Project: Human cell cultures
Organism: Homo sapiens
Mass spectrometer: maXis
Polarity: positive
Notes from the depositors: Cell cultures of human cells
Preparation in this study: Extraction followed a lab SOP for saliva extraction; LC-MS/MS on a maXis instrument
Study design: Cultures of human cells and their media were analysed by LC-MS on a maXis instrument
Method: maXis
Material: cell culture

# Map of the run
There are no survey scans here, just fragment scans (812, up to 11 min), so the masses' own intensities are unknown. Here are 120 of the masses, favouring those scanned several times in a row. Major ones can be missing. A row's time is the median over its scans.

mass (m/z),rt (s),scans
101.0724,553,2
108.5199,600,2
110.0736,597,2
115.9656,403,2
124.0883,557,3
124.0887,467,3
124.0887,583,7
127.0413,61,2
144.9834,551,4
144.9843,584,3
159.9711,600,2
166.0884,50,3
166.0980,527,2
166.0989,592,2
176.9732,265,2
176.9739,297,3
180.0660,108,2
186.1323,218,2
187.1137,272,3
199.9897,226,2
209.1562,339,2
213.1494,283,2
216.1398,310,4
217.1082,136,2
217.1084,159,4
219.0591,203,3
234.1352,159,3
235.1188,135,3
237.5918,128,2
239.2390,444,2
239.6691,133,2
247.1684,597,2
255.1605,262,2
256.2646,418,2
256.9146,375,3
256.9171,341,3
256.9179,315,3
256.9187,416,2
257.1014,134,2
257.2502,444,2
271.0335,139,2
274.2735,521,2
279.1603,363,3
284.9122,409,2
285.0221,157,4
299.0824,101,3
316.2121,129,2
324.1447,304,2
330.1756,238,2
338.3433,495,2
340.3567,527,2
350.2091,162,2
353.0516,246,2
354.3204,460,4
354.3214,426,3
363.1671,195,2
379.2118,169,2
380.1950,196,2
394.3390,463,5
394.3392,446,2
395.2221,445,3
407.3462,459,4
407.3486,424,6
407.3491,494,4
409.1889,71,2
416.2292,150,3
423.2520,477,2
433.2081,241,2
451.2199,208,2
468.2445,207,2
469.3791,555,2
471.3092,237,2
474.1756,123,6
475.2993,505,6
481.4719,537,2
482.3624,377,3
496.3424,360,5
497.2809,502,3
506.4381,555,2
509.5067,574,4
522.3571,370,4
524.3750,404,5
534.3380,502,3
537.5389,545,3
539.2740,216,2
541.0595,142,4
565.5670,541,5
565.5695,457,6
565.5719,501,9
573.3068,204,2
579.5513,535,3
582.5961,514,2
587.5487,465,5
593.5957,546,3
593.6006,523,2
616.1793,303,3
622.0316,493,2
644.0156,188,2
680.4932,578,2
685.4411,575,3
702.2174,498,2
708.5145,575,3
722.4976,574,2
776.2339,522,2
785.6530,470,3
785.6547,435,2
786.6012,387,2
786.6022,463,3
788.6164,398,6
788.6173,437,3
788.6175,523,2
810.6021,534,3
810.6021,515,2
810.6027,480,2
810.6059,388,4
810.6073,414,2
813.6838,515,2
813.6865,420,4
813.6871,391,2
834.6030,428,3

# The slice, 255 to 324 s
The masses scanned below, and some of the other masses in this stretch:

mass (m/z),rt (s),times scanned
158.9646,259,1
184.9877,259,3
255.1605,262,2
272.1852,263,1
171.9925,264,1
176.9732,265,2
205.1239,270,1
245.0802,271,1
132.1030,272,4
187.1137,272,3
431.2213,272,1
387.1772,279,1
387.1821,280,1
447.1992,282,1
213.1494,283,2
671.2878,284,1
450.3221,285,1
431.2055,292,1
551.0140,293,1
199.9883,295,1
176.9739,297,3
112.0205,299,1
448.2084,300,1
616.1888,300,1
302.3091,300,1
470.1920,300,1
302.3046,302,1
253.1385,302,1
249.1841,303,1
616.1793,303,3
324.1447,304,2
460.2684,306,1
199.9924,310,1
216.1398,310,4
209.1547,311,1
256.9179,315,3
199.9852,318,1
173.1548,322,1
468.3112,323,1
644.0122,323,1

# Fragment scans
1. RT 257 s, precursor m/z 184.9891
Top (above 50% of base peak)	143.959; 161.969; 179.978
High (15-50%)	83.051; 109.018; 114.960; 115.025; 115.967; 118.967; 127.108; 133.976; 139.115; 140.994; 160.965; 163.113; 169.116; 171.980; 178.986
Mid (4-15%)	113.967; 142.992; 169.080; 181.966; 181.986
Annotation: Likely inorganic or metal-containing ion. This scan alone may not settle the call. (p = 0.78)

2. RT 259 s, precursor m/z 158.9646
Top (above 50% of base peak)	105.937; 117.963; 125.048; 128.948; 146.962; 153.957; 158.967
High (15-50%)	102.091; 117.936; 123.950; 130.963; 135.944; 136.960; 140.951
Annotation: Likely salt cluster ion. This scan alone may not settle the call. (p = 0.74)

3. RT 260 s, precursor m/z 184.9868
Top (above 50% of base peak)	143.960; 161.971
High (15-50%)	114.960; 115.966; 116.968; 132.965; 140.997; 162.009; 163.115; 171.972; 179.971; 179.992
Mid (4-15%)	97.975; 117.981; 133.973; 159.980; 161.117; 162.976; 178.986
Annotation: Likely inorganic or metal-containing ion. This scan alone may not settle the call. (p = 0.78)

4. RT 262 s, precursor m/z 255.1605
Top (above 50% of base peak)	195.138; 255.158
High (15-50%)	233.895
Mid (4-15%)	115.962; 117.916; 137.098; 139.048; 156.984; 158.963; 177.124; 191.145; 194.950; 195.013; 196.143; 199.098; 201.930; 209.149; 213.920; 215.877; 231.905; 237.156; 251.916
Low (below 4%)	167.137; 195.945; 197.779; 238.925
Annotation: Losses from the precursor: C2H4O2 to 195.138.

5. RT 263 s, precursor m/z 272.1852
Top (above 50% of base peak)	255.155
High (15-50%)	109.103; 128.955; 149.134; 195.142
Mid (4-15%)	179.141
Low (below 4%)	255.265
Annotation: No confident match or formula.

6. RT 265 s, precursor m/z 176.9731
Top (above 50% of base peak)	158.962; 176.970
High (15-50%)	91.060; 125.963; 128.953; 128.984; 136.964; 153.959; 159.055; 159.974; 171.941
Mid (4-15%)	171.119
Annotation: Tentatively Medronic acid, O=P(O)(O)CP(=O)(O)O (CH6O6P2, [M+H]+).

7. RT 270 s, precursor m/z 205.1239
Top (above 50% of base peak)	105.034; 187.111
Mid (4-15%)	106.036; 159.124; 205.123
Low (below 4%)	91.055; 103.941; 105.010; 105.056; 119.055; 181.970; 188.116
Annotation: Tentatively (1-hydroxycyclohexyl)-phenylmethanone, O=C(c1ccccc1)C1(O)CCCCC1 (C13H16O2, [M+H]+). (p = 0.50). Class: Organooxygen compounds.
Peaks: 205.123 C13H17O2+ (precursor) | 187.111 C13H15O+ (loss of H2O) | 105.034 C7H5O+
Candidates for C13H16O2 [M+H]+, with the chance of each: (1-hydroxycyclohexyl)-phenylmethanone, O=C(c1ccccc1)C1(O)CCCCC1 (50%) | (2-hydroxycyclohexyl)-phenylmethanone, O=C(c1ccccc1)C1CCCCC1O (3%) | not listed (47%)

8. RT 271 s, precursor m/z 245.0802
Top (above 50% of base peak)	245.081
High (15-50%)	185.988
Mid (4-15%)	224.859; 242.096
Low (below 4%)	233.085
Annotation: Tentative composition C12H14NaO4+. This ion alone may not settle the call.

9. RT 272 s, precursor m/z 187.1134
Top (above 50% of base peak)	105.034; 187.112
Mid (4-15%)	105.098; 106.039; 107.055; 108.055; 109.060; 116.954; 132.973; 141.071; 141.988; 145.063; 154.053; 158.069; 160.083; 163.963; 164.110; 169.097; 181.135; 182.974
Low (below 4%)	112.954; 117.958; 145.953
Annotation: Comes out with scan 7, and the two masses fit one molecule, C13H16O2, as [M+H]+ there and [M+H-H2O]+ here. That would make the ion C13H15O+.
Peaks: 187.112 C13H15O+ (precursor) | 141.071 C11H9+ (loss of C2H6O) | 105.034 C7H5O+ (loss of C6H10)

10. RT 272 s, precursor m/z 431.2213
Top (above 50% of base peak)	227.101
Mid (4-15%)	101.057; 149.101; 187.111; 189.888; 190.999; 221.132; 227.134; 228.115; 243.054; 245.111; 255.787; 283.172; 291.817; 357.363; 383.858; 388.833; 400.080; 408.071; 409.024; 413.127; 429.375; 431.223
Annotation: Elutes with scan 7, and together they fit one molecule, C13H16O2, as [M+H]+ there and [2M+Na]+ here. So this ion is probably C26H32NaO4+.

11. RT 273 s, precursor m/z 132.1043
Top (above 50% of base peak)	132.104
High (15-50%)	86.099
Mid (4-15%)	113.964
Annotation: C6H14NO2+; most likely C6H13NO2 as [M+H]+. No structure assigned. (p = 0.99). Class: Carboxylic acids and derivatives.
Peaks: 132.104 C6H14NO2+ (precursor) | 86.099 C5H12N+ (loss of CH2O2)
Candidates for C6H13NO2 [M+H]+, with the chance of each: Leucine, CC(C)CC(N)C(=O)O (25%) | Isoleucine, CCC(C)C(N)C(=O)O (11%) | not listed (64%)

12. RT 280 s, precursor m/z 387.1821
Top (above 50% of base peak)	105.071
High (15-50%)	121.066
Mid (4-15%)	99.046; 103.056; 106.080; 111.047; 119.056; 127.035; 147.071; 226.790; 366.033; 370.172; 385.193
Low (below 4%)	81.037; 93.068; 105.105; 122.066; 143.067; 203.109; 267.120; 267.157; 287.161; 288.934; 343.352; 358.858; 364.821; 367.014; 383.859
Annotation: Tentative composition C22H27O6+. (p = 0.58).
Peaks: 121.066 C8H9O+ | 105.071 C8H9+ | 103.056 C8H7+ | 99.046 C5H7O2+
Candidates for C22H26O6 [M+H]+, with the chance of each: Cc1ccc(C2OC3COC(c4ccc(C)cc4)OC3C(C(O)CO)O2)cc1 (43%) | not listed (57%)

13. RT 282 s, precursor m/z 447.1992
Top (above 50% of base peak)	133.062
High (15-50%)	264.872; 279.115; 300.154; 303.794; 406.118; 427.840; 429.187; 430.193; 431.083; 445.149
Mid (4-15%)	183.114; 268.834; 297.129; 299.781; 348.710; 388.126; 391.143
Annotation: Tentative formulas, best first: C26H27N2O5+ 0.10. Losses from the precursor: H2O to 429.187, C3H9N to 388.126.

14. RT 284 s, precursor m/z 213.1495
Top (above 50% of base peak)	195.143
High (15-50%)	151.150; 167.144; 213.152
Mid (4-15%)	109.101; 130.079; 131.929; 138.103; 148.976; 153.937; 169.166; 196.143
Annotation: C12H21O3+; most likely C12H20O3 as [M+H]+. No structure assigned.

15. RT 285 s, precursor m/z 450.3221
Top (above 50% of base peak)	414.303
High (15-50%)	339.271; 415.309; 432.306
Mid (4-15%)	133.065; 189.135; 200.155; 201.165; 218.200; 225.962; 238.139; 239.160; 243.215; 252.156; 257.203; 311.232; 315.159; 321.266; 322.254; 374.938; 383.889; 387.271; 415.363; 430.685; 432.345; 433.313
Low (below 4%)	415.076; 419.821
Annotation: C26H44NO5+; most likely C26H43NO5 as [M+H]+. No structure assigned. (p = 0.99). Class: Steroids and steroid derivatives.
Peaks: 414.303 C26H40NO3+ (loss of 2 H2O) | 339.271 C24H35O+ | 322.254 C23H32N+ | 321.266 C17H37O5+ | 243.215 C18H27+ | 201.165 C15H21+ | 133.065 C9H9O+

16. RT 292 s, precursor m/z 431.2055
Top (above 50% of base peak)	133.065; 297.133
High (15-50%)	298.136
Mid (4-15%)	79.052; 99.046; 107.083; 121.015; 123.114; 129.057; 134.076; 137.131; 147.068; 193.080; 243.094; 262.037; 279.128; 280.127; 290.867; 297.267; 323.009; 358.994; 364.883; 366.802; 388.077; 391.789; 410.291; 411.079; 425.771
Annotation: C24H31O7+; most likely C24H30O7 as [M+H]+. No structure assigned. This scan alone may not settle the call. (p = 0.85).
Peaks: 297.133 C15H21O6+ | 147.068 C6H11O4+ | 133.065 C9H9O+ | 121.015 C3H5O5+ | 99.046 C5H7O2+

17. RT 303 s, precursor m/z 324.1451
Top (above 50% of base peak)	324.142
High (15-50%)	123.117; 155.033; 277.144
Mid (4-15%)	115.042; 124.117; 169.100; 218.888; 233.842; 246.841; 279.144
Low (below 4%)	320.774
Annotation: C14H23NNaO6+; most likely C14H23NO6 as [M+Na]+. No structure assigned. (p = 0.88)

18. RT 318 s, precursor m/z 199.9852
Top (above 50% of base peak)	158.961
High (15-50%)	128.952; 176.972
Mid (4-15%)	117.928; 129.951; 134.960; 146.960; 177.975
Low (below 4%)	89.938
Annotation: Likely inorganic or metal-containing ion. (p = 0.80)

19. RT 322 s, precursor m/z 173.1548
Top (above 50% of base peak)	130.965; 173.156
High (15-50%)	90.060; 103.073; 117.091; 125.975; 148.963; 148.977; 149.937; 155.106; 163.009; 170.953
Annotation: Tentative composition C10H21O2+. Much of the strong signal is not assigned to this ion.

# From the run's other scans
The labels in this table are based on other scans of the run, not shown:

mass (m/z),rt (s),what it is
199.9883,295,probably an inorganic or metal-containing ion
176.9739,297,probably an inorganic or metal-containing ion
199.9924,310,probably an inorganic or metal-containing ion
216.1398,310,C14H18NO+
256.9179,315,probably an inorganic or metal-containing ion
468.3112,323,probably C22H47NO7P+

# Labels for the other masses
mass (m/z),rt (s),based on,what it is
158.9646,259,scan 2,probably a salt cluster ion
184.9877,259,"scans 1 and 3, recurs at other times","probably an inorganic or metal-containing ion (perhaps background, or a peak's tail)"
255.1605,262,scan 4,unlabelled
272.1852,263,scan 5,unlabelled
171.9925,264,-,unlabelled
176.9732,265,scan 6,"tentatively Medronic acid, CH6O6P2 [M+H]+"
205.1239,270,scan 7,"tentatively (1-hydroxycyclohexyl)-phenylmethanone, C13H16O2 [M+H]+, usually a lab contaminant"
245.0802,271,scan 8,tentatively C12H14NaO4+
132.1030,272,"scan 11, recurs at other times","probably C6H13NO2 [M+H]+ (perhaps background, or a peak's tail)"
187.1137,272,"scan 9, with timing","probably [M+H-H2O]+ of the molecule that gives 205.1239 (tentatively (1-hydroxycyclohexyl)-phenylmethanone), usually a lab contaminant"
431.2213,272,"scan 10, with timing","probably [2M+Na]+ of the molecule that gives 205.1239 (tentatively (1-hydroxycyclohexyl)-phenylmethanone), usually a lab contaminant"
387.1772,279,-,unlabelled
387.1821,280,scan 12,tentatively C22H27O6+
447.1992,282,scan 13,unlabelled
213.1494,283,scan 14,probably C12H20O3 [M+H]+
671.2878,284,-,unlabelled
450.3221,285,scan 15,probably C26H43NO5 [M+H]+
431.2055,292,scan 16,probably C24H30O7 [M+H]+
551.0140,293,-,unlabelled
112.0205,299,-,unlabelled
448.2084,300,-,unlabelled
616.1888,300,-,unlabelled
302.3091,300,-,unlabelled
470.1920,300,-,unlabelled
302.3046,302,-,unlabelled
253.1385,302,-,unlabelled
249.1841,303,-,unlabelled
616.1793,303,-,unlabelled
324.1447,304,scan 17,probably C14H23NO6 [M+Na]+
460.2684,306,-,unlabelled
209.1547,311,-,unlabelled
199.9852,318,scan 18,probably an inorganic or metal-containing ion
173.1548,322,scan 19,tentatively C10H21O2+ (the spectrum may be mixed)
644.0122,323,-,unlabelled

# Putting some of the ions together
- At 270 s, 3 masses probably come from one molecule, tentatively (1-hydroxycyclohexyl)-phenylmethanone (C13H16O2), usually a lab contaminant: 205.1239 [M+H]+, 187.1137 [M+H-H2O]+ and 431.2213 [2M+Na]+.